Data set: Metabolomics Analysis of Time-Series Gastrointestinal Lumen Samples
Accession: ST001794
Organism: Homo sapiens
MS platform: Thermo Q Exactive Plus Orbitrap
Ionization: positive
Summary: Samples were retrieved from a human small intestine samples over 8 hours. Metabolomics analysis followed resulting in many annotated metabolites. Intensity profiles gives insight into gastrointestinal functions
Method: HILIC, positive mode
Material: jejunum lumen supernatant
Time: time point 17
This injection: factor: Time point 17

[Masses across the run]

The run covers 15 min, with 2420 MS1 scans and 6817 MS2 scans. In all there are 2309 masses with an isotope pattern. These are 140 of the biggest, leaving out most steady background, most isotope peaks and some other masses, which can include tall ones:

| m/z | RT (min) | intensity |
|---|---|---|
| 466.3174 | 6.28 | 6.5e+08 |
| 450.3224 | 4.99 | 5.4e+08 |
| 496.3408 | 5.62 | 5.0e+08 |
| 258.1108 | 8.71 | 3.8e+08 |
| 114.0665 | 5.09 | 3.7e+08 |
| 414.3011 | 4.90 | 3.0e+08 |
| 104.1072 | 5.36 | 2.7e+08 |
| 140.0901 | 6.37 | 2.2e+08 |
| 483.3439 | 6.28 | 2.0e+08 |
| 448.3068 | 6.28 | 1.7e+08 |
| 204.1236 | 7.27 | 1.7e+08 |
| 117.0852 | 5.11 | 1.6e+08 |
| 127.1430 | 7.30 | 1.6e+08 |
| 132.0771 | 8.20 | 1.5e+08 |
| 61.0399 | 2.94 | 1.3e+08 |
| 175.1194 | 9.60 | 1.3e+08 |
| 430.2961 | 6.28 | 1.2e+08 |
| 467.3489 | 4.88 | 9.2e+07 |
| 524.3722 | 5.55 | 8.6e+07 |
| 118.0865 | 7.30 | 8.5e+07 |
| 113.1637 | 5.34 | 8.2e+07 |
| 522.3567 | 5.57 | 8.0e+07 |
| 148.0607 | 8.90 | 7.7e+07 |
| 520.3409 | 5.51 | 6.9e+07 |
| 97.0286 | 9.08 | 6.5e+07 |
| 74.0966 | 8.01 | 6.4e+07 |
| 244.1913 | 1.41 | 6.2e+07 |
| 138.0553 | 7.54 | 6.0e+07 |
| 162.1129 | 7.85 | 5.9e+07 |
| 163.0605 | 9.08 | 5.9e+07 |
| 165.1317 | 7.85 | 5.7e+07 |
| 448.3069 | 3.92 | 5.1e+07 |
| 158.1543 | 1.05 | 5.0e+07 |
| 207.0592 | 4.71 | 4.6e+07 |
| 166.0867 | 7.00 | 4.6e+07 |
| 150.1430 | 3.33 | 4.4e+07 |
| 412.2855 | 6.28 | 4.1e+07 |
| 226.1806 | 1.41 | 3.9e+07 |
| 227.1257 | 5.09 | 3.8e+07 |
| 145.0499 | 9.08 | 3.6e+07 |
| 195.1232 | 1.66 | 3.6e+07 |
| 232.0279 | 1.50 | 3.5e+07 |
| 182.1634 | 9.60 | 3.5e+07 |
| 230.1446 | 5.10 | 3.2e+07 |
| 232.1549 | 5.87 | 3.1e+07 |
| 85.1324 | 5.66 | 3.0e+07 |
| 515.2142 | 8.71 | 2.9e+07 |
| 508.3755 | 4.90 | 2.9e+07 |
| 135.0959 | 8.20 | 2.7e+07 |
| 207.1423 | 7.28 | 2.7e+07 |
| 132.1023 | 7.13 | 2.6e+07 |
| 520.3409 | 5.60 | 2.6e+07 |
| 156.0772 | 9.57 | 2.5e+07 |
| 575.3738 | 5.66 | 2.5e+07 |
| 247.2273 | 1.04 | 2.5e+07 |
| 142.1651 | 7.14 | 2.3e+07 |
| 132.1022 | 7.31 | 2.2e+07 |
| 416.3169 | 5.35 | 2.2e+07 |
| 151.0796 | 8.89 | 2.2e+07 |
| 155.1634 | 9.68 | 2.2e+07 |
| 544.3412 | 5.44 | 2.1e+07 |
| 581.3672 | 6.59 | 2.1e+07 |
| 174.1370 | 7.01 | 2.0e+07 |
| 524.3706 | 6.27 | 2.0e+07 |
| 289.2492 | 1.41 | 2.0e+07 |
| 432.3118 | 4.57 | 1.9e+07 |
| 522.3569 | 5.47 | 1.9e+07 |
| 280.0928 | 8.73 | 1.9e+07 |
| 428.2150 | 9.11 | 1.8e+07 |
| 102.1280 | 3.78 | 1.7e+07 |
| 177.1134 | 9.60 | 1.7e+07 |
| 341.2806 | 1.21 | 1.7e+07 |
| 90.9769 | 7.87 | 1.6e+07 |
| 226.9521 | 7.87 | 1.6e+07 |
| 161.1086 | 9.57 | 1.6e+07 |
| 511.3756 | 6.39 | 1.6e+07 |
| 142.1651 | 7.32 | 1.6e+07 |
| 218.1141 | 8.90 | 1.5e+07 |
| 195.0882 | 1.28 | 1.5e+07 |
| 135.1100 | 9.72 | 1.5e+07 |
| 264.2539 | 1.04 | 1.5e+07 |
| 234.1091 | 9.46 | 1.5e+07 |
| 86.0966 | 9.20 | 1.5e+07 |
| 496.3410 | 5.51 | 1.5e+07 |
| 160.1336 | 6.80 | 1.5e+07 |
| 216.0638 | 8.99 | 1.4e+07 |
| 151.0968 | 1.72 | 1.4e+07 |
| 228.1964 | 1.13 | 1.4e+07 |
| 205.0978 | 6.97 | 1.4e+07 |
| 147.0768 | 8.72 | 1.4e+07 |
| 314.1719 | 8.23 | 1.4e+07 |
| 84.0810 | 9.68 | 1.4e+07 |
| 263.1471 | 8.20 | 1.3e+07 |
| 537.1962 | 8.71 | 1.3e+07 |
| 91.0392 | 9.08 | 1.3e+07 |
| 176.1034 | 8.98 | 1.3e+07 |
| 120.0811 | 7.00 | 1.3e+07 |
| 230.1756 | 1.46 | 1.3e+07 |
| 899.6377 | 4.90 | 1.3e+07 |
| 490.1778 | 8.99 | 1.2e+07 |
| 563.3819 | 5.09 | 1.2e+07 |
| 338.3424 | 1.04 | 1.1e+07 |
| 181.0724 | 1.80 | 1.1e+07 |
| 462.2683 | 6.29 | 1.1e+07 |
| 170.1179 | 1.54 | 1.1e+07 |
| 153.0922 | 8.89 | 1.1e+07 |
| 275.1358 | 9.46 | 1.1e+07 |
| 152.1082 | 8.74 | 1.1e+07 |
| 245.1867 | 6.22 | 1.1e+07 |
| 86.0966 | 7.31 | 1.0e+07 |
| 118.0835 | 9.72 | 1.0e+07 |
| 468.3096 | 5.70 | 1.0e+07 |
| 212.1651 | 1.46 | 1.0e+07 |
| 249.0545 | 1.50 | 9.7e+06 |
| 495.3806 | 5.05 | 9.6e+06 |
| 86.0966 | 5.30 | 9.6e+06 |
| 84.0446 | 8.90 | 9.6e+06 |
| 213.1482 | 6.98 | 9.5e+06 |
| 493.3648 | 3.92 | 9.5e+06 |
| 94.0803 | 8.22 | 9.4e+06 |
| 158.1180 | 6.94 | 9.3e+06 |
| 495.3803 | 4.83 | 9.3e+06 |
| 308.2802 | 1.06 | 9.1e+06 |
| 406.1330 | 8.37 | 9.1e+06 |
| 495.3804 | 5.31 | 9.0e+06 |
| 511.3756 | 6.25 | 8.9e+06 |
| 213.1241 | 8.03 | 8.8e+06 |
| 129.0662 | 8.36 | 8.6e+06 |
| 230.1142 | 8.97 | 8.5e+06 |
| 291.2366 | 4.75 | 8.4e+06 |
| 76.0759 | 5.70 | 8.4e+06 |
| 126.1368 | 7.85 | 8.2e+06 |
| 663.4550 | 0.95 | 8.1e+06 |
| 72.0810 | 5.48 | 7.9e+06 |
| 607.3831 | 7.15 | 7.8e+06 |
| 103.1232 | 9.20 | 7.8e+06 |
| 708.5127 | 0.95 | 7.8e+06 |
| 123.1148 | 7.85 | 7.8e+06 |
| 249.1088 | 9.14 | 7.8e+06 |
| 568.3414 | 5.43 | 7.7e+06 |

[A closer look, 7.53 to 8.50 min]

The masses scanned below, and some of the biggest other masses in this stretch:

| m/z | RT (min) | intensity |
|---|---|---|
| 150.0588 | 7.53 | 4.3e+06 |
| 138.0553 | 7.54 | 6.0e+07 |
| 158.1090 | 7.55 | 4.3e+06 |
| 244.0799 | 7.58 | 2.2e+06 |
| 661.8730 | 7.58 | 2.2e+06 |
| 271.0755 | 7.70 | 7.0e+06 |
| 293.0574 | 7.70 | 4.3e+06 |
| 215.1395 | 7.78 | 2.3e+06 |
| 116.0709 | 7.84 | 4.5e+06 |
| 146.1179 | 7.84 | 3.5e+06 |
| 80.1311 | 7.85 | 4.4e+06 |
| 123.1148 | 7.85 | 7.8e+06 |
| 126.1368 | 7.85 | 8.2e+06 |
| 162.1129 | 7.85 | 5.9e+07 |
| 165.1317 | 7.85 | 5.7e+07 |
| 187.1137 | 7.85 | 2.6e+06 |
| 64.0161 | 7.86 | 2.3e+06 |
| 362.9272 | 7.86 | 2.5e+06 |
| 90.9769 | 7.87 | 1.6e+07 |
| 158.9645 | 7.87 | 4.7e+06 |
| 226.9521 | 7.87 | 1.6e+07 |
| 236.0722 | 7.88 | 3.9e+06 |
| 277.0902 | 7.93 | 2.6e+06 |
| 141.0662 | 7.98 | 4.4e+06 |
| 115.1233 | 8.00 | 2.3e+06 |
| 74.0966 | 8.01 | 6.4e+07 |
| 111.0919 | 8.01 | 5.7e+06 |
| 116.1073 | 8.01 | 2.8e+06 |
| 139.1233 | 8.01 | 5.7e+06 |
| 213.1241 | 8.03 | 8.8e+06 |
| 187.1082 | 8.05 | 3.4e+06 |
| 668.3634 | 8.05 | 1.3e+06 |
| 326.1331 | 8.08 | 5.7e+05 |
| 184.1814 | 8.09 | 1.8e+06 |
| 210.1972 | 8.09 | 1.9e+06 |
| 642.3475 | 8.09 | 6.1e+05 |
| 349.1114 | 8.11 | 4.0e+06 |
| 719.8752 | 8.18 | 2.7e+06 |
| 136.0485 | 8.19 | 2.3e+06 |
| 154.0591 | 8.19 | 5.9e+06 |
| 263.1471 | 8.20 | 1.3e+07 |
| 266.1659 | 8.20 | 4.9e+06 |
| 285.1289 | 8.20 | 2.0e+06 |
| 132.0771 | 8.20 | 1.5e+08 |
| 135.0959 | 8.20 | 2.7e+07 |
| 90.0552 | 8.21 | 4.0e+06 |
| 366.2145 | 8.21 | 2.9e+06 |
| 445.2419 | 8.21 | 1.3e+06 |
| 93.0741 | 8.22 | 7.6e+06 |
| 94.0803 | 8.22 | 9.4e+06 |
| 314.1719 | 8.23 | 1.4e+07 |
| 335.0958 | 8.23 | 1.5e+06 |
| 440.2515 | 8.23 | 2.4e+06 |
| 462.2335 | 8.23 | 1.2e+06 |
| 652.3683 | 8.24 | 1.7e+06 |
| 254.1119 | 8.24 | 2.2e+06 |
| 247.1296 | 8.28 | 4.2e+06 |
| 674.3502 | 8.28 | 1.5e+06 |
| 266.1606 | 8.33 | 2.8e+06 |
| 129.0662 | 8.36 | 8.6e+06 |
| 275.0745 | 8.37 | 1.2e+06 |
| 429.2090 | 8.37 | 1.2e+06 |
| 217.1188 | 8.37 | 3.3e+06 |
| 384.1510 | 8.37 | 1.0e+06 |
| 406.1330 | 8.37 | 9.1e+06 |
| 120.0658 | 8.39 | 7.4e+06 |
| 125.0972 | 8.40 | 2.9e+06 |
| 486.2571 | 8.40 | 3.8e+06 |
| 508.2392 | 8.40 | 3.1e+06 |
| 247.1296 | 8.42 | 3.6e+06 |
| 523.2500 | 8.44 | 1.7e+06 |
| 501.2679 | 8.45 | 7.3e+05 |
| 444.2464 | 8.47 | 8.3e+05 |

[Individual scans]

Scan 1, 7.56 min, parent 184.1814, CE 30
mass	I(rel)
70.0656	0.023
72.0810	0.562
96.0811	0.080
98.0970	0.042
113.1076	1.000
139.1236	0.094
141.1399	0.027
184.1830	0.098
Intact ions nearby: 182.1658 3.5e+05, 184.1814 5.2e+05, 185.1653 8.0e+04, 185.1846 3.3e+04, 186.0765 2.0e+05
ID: Ion formula C10H22N3+; adduct and structure open. (p = 1.00).
Peak formulas, by exact mass: 72.0810 C4H10N+ | 96.0811 C6H10N+ (loss of C4H12N2) | 98.0970 C6H12N+ (loss of C4H10N2) | 113.1076 C6H13N2+ (loss of C4H9N) | 139.1236 C8H15N2+ (loss of C2H7N) | 184.1830 precursor

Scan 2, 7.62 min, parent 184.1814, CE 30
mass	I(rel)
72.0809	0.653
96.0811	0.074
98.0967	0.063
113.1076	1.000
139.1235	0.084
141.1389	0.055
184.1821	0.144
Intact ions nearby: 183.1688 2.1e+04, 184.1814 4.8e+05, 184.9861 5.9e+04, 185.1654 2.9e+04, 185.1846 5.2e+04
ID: Ion formula C10H22N3+; adduct and structure open. (p = 1.00).
Peak formulas, by exact mass: 72.0809 C4H10N+ | 96.0811 C6H10N+ (loss of C4H12N2) | 98.0967 C6H12N+ (loss of C4H10N2) | 113.1076 C6H13N2+ (loss of C4H9N) | 139.1235 C8H15N2+ (loss of C2H7N) | 141.1389 C8H17N2+ (loss of C2H5N) | 184.1821 precursor

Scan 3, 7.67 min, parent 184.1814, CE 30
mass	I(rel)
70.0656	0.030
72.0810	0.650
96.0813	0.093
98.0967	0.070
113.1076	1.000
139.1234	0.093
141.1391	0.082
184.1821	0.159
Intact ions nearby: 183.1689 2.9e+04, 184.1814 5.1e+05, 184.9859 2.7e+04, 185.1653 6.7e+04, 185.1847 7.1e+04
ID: Ion formula C10H22N3+; adduct and structure open. (p = 1.00).
Peak formulas, by exact mass: 72.0810 C4H10N+ | 96.0813 C6H10N+ (loss of C4H12N2) | 98.0967 C6H12N+ (loss of C4H10N2) | 113.1076 C6H13N2+ (loss of C4H9N) | 139.1234 C8H15N2+ (loss of C2H7N) | 141.1391 C8H17N2+ (loss of C2H5N) | 184.1821 precursor

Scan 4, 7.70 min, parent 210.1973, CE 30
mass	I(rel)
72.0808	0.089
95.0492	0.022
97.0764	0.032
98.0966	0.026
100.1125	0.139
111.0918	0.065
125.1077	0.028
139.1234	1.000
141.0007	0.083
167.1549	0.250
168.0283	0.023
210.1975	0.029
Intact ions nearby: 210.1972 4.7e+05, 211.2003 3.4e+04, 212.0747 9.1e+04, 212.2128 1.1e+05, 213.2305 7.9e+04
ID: Ion formula C12H24N3+; adduct and structure open. (p = 0.98).
Peak formulas, by exact mass: 72.0808 C4H10N+ | 100.1125 C6H14N+ | 111.0918 C6H11N2+ (loss of C6H13N) | 139.1234 C8H15N2+ (loss of C4H9N) | 167.1549 C10H19N2+ (loss of C2H5N) | 210.1975 precursor

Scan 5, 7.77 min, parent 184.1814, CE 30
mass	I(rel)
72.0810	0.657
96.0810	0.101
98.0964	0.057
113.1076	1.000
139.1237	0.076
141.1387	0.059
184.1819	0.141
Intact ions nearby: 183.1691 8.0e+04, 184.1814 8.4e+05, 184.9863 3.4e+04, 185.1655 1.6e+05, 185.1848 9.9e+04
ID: Ion formula C10H22N3+; adduct and structure open. (p = 1.00).
Peak formulas, by exact mass: 72.0810 C4H10N+ | 96.0810 C6H10N+ (loss of C4H12N2) | 98.0964 C6H12N+ (loss of C4H10N2) | 113.1076 C6H13N2+ (loss of C4H9N) | 139.1237 C8H15N2+ (loss of C2H7N) | 141.1387 C8H17N2+ (loss of C2H5N) | 184.1819 precursor

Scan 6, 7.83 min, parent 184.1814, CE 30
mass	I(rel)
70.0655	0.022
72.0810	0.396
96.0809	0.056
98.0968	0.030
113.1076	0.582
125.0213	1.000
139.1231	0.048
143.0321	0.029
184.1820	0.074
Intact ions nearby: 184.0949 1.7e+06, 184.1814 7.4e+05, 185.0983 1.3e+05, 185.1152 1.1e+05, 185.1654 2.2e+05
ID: Ion formula C10H22N3+; adduct and structure open. This scan alone may not settle the call. The spectrum may be mixed.

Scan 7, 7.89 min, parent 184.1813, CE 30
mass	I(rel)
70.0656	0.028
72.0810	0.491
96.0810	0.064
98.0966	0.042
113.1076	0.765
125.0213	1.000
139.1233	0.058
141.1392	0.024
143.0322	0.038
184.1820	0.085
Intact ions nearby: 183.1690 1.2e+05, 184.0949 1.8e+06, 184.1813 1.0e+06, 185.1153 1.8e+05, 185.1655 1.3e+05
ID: Ion formula C10H22N3+; adduct and structure open. (p = 1.00) The spectrum may be mixed.
Peak formulas, by exact mass: 72.0810 C4H10N+ | 96.0810 C6H10N+ (loss of C4H12N2) | 98.0966 C6H12N+ (loss of C4H10N2) | 113.1076 C6H13N2+ (loss of C4H9N) | 139.1233 C8H15N2+ (loss of C2H7N) | 184.1820 precursor

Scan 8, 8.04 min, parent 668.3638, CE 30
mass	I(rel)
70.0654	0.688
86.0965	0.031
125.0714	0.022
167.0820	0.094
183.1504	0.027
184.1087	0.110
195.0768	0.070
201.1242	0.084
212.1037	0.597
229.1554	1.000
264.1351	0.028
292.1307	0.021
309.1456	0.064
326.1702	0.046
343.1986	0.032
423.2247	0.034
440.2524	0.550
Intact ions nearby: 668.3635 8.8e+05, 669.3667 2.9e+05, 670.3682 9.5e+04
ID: C30H50N7O10+; most likely C30H49N7O10 as [M+H]+. No structure assigned. (p = 1.00).
Peak formulas, by exact mass: 70.0654 C4H8N+ | 167.0820 C8H11N2O2+ | 184.1087 C8H14N3O2+ | 195.0768 C9H11N2O3+ | 201.1242 C9H17N2O3+ | 212.1037 C9H14N3O3+ | 229.1554 C11H21N2O3+ | 440.2524 C20H34N5O6+

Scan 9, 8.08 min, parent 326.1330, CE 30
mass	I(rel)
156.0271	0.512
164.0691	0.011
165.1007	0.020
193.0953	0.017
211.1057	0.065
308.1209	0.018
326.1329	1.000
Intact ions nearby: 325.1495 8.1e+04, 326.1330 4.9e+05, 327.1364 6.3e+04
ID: Tentative composition C12H21N3NaO6+. (p = 0.89).
Peak formulas, by exact mass: 156.0271 C4H7NNaO4+ | 211.1057 C8H16N2NaO3+ | 326.1329 precursor

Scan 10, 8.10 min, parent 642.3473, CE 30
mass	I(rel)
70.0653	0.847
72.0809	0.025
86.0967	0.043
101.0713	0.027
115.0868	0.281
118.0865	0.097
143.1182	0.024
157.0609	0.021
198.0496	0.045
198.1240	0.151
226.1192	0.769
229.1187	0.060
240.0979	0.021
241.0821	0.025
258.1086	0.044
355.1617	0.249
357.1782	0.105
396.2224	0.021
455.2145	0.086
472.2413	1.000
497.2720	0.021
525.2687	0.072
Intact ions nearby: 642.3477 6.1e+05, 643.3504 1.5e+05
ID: C28H48N7O10+; most likely C28H47N7O10 as [M+H]+. No structure assigned. (p = 0.98).
Peak formulas, by exact mass: 70.0653 C4H8N+ | 86.0967 C5H12N+ | 115.0868 C5H11N2O+ | 118.0865 C5H12NO2+ | 198.1240 C9H16N3O2+ | 226.1192 C10H16N3O3+ | 229.1187 C10H17N2O4+ | 258.1086 C10H16N3O5+ | 357.1782 C15H25N4O6+ | 455.2145 C20H31N4O8+ | 472.2413 C20H34N5O8+ | 525.2687 C23H37N6O8+

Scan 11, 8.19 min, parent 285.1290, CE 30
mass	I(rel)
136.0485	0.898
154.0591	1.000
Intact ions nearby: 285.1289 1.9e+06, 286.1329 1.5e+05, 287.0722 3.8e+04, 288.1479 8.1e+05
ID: Tentatively Creatine, CN(CC(=O)O)C(=N)N (C4H9N3O2, [2M+Na]+). (p = 0.69). Likely class: Carboxylic acids and derivatives. This ion alone may not settle the call.
Peak formulas, by exact mass: 136.0485 C4H7N3NaO+ | 154.0591 C4H9N3NaO2+

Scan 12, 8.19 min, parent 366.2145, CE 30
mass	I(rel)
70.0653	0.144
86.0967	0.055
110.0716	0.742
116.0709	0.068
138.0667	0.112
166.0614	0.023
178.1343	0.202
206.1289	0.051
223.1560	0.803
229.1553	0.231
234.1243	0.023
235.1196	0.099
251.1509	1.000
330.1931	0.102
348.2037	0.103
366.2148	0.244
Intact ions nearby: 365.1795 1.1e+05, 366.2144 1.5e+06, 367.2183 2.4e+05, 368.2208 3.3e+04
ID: C17H28N5O4+; most likely C17H27N5O4 as [M+H]+. No structure assigned. (p = 0.98). Likely class: Carboxylic acids and derivatives.
Structure candidates for C17H27N5O4 [M+H]+, most likely first: CCC(C)C(NC(=O)C(N)Cc1cnc[nH]1)C(=O)N1CCCC1C(=O)O 0.17 | CC(C)CC(NC(=O)C(N)Cc1cnc[nH]1)C(=O)N1CCCC1C(=O)O 0.16 | other 0.67
Peak formulas, by exact mass: 70.0653 C4H8N+ | 86.0967 C5H12N+ | 110.0716 C5H8N3+ | 116.0709 C5H10NO2+ | 138.0667 C6H8N3O+ | 178.1343 C10H16N3+ | 206.1289 C11H16N3O+ | 223.1560 C11H19N4O+ | 229.1553 C11H21N2O3+ | 235.1196 C11H15N4O2+ | 251.1509 C12H19N4O2+ | 330.1931 C17H24N5O2+ (loss of 2 H2O) | 348.2037 C17H26N5O3+ (loss of H2O) | 366.2148 precursor

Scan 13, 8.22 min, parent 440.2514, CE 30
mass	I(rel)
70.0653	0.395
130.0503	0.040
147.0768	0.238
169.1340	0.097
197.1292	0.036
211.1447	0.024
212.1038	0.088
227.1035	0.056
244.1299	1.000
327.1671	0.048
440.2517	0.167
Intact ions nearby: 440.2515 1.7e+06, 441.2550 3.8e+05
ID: C20H34N5O6+; most likely C20H33N5O6 as [M+H]+. No structure assigned. (p = 0.99). Likely class: Polypeptides.
Structure candidates for C20H33N5O6 [M+H]+, most likely first: CC(C)C(NC(=O)C1CCCN1)C(=O)N1CCCC1C(=O)NC(CCC(N)=O)C(=O)O (in silico) 0.22 | other 0.78
Peak formulas, by exact mass: 70.0653 C4H8N+ | 147.0768 C5H11N2O3+ | 169.1340 C9H17N2O+ | 212.1038 C9H14N3O3+ | 227.1035 C10H15N2O4+ | 244.1299 C10H18N3O4+ | 327.1671 C14H23N4O5+ | 440.2517 precursor

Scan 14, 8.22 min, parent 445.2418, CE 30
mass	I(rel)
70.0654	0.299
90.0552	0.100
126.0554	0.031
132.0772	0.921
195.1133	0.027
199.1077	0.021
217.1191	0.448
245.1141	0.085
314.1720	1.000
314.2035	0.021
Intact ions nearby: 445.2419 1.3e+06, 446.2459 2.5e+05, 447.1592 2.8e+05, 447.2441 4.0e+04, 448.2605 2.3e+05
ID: Tentative composition C18H33N6O7+. This ion alone may not settle the call. (p = 0.68).
Peak formulas, by exact mass: 70.0654 C4H8N+ | 90.0552 C3H8NO2+ | 132.0772 C4H10N3O2+ | 217.1191 C9H17N2O4+ | 245.1141 C10H17N2O5+ | 314.1720 C14H24N3O5+

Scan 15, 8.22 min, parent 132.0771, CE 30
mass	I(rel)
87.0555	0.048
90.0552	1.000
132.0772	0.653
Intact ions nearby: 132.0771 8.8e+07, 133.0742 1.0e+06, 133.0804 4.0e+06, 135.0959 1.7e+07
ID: Elutes with scan 11, and together they fit one molecule, C4H9N3O2, as [2M+Na]+ there and [M+H]+ here. [M+H]+ of C4H9N3O2, probably Creatine, CN(CC(=O)O)C(=N)N. (p = 0.86). Likely class: Carboxylic acids and derivatives.
Structure candidates for C4H9N3O2 [M+H]+, most likely first: Creatine, CN(CC(=O)O)C(=N)N 0.86 | other 0.14
Peak formulas, by exact mass: 87.0555 C3H7N2O+ (loss of CH3NO) | 90.0552 C3H8NO2+ (loss of CH2N2) | 132.0772 precursor

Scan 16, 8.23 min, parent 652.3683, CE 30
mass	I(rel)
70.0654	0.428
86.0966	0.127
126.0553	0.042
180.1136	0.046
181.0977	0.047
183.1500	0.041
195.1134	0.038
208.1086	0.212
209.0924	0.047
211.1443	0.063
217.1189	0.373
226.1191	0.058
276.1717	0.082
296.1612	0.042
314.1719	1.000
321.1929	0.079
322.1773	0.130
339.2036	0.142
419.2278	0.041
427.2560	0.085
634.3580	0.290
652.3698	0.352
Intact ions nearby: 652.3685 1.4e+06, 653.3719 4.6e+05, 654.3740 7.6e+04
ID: C30H50N7O9+; most likely C30H49N7O9 as [M+H]+. No structure assigned. (p = 0.97). Likely class: Polypeptides.
Structure candidates for C30H49N7O9 [M+H]+, most likely first: CC(C)CC(NC(=O)C1CCCN1C(=O)C(N)CCC(N)=O)C(=O)N1CCCC1C(=O)N1CCCC1C(=O)NC(C(=O)O)C(C)O (in silico) 0.16 | other 0.84
Peak formulas, by exact mass: 70.0654 C4H8N+ | 86.0966 C5H12N+ | 126.0553 C6H8NO2+ | 180.1136 C9H14N3O+ | 181.0977 C9H13N2O2+ | 183.1500 C10H19N2O+ | 208.1086 C10H14N3O2+ | 209.0924 C10H13N2O3+ | 211.1443 C11H19N2O2+ | 217.1189 C9H17N2O4+ | 226.1191 C10H16N3O3+ | 276.1717 C15H22N3O2+ | 296.1612 C14H22N3O4+ | 314.1719 C14H24N3O5+ | 321.1929 C16H25N4O3+ | 339.2036 C16H27N4O4+ | 419.2278 C20H35O9+ | 427.2560 C20H35N4O6+ | 634.3580 C30H48N7O8+ (loss of H2O) | 652.3698 precursor

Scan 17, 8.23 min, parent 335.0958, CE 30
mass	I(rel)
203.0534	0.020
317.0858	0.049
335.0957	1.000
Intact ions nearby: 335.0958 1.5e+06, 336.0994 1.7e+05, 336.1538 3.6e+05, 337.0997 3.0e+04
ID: Ion formula C11H20NaO10+; adduct and structure open. (p = 0.99).
Structure candidates for C11H20O10 [M+Na]+, most likely first: Vicianose, OC1COC(OCC2OC(O)C(O)C(O)C2O)C(O)C1O 0.14 | sambubiose, OCC1OC(O)C(OC2OCC(O)C(O)C2O)C(O)C1O 0.14 | OCC1OC(O)(CO)C(OC2OCC(O)C(O)C2O)C1O 0.10 | Arabino-galactose, OCC1OC(O)C(O)C(OC2OCC(O)C(O)C2O)C1O 0.05 | beta-Gal-(1->3)-Ara, OCC1OC(OC2C(O)COC(O)C2O)C(O)C(O)C1O 0.04 | other 0.53
Peak formulas, by exact mass: 203.0534 C6H12NaO6+ | 317.0858 C11H18NaO9+ (loss of H2O) | 335.0957 precursor

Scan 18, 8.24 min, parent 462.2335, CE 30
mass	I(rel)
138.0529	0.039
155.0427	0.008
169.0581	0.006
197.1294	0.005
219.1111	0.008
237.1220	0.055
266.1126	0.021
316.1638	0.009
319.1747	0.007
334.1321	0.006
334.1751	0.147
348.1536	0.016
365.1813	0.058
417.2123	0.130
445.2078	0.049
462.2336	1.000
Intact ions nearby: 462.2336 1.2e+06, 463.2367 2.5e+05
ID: Appears at about the same time as scan 13, and together they fit one molecule, C20H33N5O6, as [M+H]+ there and [M+Na]+ here. So this ion is probably C20H33N5NaO6+.
Structure candidates for C20H33N5O6 [M+Na]+, most likely first: CC(C)C(NC(=O)C1CCCN1)C(=O)N1CCCC1C(=O)NC(CCC(N)=O)C(=O)O (in silico) 0.13 | other 0.87
Peak formulas, by exact mass: 138.0529 C5H9NNaO2+ | 155.0427 C4H8N2NaO3+ | 219.1111 C10H16N2NaO2+ | 237.1220 C10H18N2NaO3+ | 266.1126 C10H17N3NaO4+ | 316.1638 C15H23N3NaO3+ | 319.1747 C14H24N4NaO3+ | 334.1751 C15H25N3NaO4+ | 348.1536 C15H23N3NaO5+ | 365.1813 C15H26N4NaO5+ (loss of C5H7NO) | 417.2123 C19H30N4NaO5+ (loss of CH3NO) | 445.2078 C20H30N4NaO6+ (loss of NH3) | 462.2336 precursor

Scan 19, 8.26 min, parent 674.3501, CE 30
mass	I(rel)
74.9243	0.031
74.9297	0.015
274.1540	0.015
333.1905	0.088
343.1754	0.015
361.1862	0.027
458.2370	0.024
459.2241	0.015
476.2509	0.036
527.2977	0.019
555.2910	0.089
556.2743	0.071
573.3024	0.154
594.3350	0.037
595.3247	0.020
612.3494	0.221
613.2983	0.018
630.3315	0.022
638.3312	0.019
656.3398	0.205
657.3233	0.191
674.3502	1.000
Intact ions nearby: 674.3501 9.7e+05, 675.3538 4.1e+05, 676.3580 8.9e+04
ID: Tentative composition C30H49N7NaO9+. (p = 0.64).
Peak formulas, by exact mass: 274.1540 C13H21N3NaO2+ | 333.1905 C15H26N4NaO3+ | 476.2509 C23H34N5O6+ | 555.2910 C26H40N6NaO6+ | 573.3024 C26H42N6NaO7+ | 594.3350 C26H47N6NaO8+• | 612.3494 C29H47N7NaO6+ (loss of CH2O3) | 656.3398 C30H47N7NaO8+ (loss of H2O) | 657.3233 C30H46N6NaO9+ (loss of NH3) | 674.3502 precursor

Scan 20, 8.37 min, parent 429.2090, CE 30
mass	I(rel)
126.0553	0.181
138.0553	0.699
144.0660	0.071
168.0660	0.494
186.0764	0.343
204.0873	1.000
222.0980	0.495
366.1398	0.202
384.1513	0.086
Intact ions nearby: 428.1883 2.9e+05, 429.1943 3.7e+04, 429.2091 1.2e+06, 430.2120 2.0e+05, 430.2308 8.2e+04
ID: C16H33N2O11+; most likely C16H29NO11 as [M+NH4]+. No structure assigned. (p = 0.72).
Peak formulas, by exact mass: 126.0553 C6H8NO2+ | 138.0553 C7H8NO2+ | 144.0660 C6H10NO3+ | 168.0660 C8H10NO3+ | 186.0764 C8H12NO4+ | 204.0873 C8H14NO5+ | 222.0980 C8H16NO6+ | 366.1398 C14H24NO10+ | 384.1513 C14H26NO11+ (loss of C2H7N)

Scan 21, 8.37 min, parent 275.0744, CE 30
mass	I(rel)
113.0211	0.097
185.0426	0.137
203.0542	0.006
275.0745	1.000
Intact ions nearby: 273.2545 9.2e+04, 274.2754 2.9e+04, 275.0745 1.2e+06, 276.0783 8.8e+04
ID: C9H16NaO8+; most likely C9H16O8 as [M+Na]+. No structure assigned. (p = 0.99).
Peak formulas, by exact mass: 113.0211 C3H6NaO3+ | 185.0426 C6H10NaO5+ (loss of C3H6O3) | 275.0745 precursor

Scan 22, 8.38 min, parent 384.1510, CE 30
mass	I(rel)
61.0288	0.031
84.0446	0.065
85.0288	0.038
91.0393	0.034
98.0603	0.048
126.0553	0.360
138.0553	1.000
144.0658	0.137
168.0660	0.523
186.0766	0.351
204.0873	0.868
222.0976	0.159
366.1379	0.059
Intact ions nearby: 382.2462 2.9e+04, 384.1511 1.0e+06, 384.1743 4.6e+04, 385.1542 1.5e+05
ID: Gal.beta.1-4GlcNAc, CC(=O)NC1C(O)OC(CO)C(OC2OC(CO)C(O)C(O)C2O)C1O or a close isomer (C14H25NO11, [M+H]+). (p = 1.00). Likely class: Organooxygen compounds.
Structure candidates for C14H25NO11 [M+H]+, most likely first: Gal.beta.1-4GlcNAc, CC(=O)NC1C(O)OC(CO)C(OC2OC(CO)C(O)C(O)C2O)C1O 0.18 | Glycan Lacto-N-biose, CC(=O)NC1C(O)OC(CO)C(O)C1OC1OC(CO)C(O)C(O)C1O 0.14 | beta-Galp-(1->6)-GlcNAcp, CC(=O)NC1C(O)OC(COC2OC(CO)C(O)C(O)C2O)C(O)C1O 0.07 | beta-GalpNAc-(1->2)-Galp, CC(=O)NC1C(OC2C(O)OC(CO)C(O)C2O)OC(CO)C(O)C1O 0.03 | other 0.58
Peak formulas, by exact mass: 84.0446 C4H6NO+ | 98.0603 C5H8NO+ | 126.0553 C6H8NO2+ | 138.0553 C7H8NO2+ | 144.0658 C6H10NO3+ | 168.0660 C8H10NO3+ | 186.0766 C8H12NO4+ | 204.0873 C8H14NO5+ | 222.0976 C8H16NO6+

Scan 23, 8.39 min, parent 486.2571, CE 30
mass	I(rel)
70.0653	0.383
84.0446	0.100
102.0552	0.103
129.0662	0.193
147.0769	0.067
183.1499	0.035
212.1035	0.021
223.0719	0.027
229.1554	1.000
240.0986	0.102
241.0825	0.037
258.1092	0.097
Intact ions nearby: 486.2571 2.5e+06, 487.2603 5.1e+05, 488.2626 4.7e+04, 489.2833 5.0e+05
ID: Ion formula C21H36N5O8+; adduct and structure open. (p = 0.97).
Peak formulas, by exact mass: 70.0653 C4H8N+ | 84.0446 C4H6NO+ | 102.0552 C4H8NO2+ | 129.0662 C5H9N2O2+ | 147.0769 C5H11N2O3+ | 229.1554 C11H21N2O3+ | 240.0986 C10H14N3O4+ | 258.1092 C10H16N3O5+

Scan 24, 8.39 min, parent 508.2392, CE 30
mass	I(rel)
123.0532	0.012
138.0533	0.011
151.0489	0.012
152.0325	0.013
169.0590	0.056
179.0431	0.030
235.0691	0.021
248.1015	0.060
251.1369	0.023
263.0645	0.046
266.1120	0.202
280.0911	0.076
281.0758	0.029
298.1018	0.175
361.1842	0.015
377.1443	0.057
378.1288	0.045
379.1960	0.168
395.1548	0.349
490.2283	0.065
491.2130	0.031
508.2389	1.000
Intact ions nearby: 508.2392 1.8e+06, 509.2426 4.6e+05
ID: C21H35N5NaO8+; most likely C21H35N5O8 as [M+Na]+. No structure assigned. (p = 0.92).
Peak formulas, by exact mass: 169.0590 C5H10N2NaO3+ | 179.0431 C6H8N2NaO3+ | 235.0691 C9H12N2NaO4+ | 248.1015 C10H15N3NaO3+ | 251.1369 C11H20N2NaO3+ | 263.0645 C10H12N2NaO5+ | 266.1120 C10H17N3NaO4+ | 280.0911 C10H15N3NaO5+ | 281.0758 C10H14N2NaO6+ | 298.1018 C10H17N3NaO6+ | 361.1842 C15H30NaO8+ | 377.1443 C15H22N4NaO6+ | 378.1288 C15H21N3NaO7+ | 379.1960 C16H28N4NaO5+ | 395.1548 C15H24N4NaO7+ | 490.2283 C21H33N5NaO7+ (loss of H2O) | 491.2130 C21H32N4NaO8+ (loss of NH3) | 508.2389 precursor

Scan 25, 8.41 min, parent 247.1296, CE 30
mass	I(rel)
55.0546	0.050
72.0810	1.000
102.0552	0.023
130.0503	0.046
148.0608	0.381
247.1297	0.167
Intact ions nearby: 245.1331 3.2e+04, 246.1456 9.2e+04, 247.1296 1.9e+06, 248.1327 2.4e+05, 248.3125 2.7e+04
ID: Putatively Val-Glu (C10H18N2O5, [M+H]+): CC(C)C(N)C(=O)NC(CCC(=O)O)C(=O)O. (Organic acids and derivatives > Carboxylic acids and derivatives).
Peak formulas, by exact mass: 55.0546 C4H7+ | 72.0810 C4H10N+ valine immonium | 102.0552 C4H8NO2+ | 130.0503 C5H8NO3+ | 148.0608 C5H10NO4+ (*NC(CCC(=O)O)C(=O)O) | 247.1297 precursor

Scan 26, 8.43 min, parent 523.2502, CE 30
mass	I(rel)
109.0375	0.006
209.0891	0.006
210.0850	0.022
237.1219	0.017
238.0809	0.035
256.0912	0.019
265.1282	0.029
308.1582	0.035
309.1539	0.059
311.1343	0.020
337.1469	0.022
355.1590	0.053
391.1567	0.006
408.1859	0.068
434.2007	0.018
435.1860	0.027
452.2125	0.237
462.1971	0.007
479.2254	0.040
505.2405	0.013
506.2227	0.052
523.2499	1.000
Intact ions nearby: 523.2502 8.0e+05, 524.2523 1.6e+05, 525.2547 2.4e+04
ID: C21H36N6NaO8+; most likely C21H36N6O8 as [M+Na]+. No structure assigned. (p = 0.91). Likely class: Polypeptides. This ion alone may not settle the call.
Peak formulas, by exact mass: 210.0850 C7H13N3NaO3+ | 237.1219 C10H18N2NaO3+ | 238.0809 C8H13N3NaO4+ | 256.0912 C8H15N3NaO5+ | 309.1539 C12H22N4NaO4+ | 337.1469 C10H21N6O7+ | 408.1859 C16H27N5NaO6+ | 435.1860 C18H28N4NaO7+ (loss of C3H8N2O) | 452.2125 C18H31N5NaO7+ (loss of C3H5NO) | 505.2405 C21H34N6NaO7+ (loss of H2O) | 506.2227 C21H33N5NaO8+ (loss of NH3) | 523.2499 precursor

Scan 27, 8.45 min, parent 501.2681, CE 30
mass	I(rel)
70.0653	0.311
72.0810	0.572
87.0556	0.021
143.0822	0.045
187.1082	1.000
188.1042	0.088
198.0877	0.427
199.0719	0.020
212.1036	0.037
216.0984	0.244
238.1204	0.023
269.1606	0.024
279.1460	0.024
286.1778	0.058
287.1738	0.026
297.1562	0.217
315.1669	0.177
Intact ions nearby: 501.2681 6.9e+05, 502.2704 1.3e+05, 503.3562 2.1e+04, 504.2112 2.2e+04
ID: Comes out with scan 26, and together they fit one molecule, C21H36N6O8, as [M+Na]+ there and [M+H]+ here. That would make the ion C21H37N6O8+.
Peak formulas, by exact mass: 70.0653 C4H8N+ | 72.0810 C4H10N+ | 143.0822 C6H11N2O2+ | 187.1082 C8H15N2O3+ | 188.1042 C7H14N3O3+ | 198.0877 C8H12N3O3+ | 216.0984 C8H14N3O4+ | 297.1562 C13H21N4O4+ | 315.1669 C13H23N4O5+

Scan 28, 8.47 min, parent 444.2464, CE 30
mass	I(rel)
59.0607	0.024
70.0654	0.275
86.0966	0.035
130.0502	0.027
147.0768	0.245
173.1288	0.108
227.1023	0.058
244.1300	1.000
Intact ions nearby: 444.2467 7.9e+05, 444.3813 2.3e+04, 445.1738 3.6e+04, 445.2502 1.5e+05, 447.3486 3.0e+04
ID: C19H34N5O7+; most likely C19H33N5O7 as [M+H]+. No structure assigned. (p = 0.96).
Peak formulas, by exact mass: 70.0654 C4H8N+ | 147.0768 C5H11N2O3+ | 173.1288 C8H17N2O2+ | 227.1023 C10H15N2O4+ | 244.1300 C10H18N3O4+

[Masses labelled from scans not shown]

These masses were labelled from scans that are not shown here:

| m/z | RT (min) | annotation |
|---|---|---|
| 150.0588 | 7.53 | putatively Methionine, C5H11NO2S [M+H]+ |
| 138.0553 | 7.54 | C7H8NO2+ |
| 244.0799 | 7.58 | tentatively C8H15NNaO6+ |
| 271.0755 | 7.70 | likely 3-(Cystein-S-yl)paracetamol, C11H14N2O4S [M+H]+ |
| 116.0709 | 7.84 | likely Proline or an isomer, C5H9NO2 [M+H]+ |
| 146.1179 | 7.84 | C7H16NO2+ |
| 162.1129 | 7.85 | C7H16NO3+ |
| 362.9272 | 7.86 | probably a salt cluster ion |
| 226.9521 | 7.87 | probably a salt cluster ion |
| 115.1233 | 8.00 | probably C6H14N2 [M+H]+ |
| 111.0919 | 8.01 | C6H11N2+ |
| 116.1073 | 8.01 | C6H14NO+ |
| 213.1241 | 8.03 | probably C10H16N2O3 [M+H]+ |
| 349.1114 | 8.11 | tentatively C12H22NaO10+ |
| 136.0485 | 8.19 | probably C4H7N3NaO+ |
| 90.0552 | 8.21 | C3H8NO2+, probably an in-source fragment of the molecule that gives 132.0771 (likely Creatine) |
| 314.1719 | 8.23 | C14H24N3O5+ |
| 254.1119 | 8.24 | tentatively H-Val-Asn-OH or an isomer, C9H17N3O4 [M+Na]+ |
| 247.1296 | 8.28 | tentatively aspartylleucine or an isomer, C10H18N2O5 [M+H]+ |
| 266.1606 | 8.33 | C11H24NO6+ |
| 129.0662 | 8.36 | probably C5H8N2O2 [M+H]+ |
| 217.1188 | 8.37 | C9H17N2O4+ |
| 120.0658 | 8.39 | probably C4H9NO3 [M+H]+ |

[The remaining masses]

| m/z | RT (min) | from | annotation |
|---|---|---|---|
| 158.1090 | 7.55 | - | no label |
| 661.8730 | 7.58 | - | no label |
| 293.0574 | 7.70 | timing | probably [M+Na]+ of the molecule that gives 271.0755 (likely 3-(Cystein-S-yl)paracetamol) |
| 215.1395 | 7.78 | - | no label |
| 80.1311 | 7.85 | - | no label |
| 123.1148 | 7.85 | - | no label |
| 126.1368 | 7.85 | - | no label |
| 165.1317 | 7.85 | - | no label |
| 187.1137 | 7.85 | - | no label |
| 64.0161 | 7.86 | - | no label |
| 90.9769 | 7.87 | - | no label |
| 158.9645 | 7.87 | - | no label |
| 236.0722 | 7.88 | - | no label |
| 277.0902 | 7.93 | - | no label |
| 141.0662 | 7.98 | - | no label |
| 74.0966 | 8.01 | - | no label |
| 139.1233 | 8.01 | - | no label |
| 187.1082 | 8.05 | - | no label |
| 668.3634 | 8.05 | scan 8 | probably C30H49N7O10 [M+H]+ |
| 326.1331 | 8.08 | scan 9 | tentatively C12H21N3NaO6+ |
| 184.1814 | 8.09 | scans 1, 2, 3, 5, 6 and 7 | C10H22N3+ |
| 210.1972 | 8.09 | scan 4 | C12H24N3+ |
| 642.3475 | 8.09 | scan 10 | probably C28H47N7O10 [M+H]+ |
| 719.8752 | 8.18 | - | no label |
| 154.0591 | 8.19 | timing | probably [M+Na]+ of the molecule that gives 132.0771 (likely Creatine) |
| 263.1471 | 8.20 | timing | probably [2M+H]+ of the molecule that gives 132.0771 (likely Creatine) |
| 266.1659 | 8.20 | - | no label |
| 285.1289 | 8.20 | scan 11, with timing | probably [2M+Na]+ of the molecule that gives 132.0771 (likely Creatine) |
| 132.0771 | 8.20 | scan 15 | likely Creatine, C4H9N3O2 [M+H]+ |
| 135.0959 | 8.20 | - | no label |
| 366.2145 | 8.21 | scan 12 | probably C17H27N5O4 [M+H]+ |
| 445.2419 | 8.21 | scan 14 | tentatively C18H33N6O7+ |
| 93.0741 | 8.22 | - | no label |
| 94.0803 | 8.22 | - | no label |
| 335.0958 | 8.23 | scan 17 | C11H20NaO10+ |
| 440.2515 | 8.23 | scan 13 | probably C20H33N5O6 [M+H]+ |
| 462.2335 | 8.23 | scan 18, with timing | probably [M+Na]+ of the molecule that gives 440.2515 (C20H33N5O6) |
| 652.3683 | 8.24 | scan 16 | probably C30H49N7O9 [M+H]+ |
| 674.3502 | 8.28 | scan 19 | tentatively C30H49N7NaO9+ |
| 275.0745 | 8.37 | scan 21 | probably C9H16O8 [M+Na]+ |
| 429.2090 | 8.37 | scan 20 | probably C16H29NO11 [M+NH4]+ |
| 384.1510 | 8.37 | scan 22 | Gal.beta.1-4GlcNAc or an isomer, C14H25NO11 [M+H]+ |
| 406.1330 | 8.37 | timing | probably [M+Na]+ of the molecule that gives 384.1510 (Gal.beta.1-4GlcNAc or an isomer) |
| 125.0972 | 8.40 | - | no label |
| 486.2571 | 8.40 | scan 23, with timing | probably [M+H]+ of the molecule that gives 508.2392 (C21H35N5O8) |
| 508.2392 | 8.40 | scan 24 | probably C21H35N5O8 [M+Na]+ |
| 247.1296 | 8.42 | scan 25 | putatively Val-Glu, C10H18N2O5 [M+H]+ |
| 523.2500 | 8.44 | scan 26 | probably C21H36N6O8 [M+Na]+ |
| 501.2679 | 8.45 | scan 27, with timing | probably [M+H]+ of the molecule that gives 523.2500 (C21H36N6O8) |
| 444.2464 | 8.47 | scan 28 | probably C19H33N5O7 [M+H]+ |

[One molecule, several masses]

- At 7.70 min, 2 masses probably come from one molecule, likely 3-(Cystein-S-yl)paracetamol (C11H14N2O4S): 271.0755 [M+H]+ and 293.0574 [M+Na]+.
- At 8.20 min, 5 masses probably come from one molecule, likely Creatine (C4H9N3O2): 132.0771 [M+H]+, 154.0591 [M+Na]+, 263.1471 [2M+H]+, 285.1289 [2M+Na]+ and 90.0552 fragment.
- At 8.23 min, 2 masses probably come from one molecule, C20H33N5O6: 440.2515 [M+H]+ and 462.2335 [M+Na]+.
- At 8.37 min, 2 masses probably come from one molecule, Gal.beta.1-4GlcNAc or an isomer (C14H25NO11): 384.1510 [M+H]+ and 406.1330 [M+Na]+.
- At 8.40 min, 2 masses probably come from one molecule, C21H35N5O8: 508.2392 [M+Na]+ and 486.2571 [M+H]+.
- At 8.44 min, 2 masses probably come from one molecule, C21H36N6O8: 523.2500 [M+Na]+ and 501.2679 [M+H]+.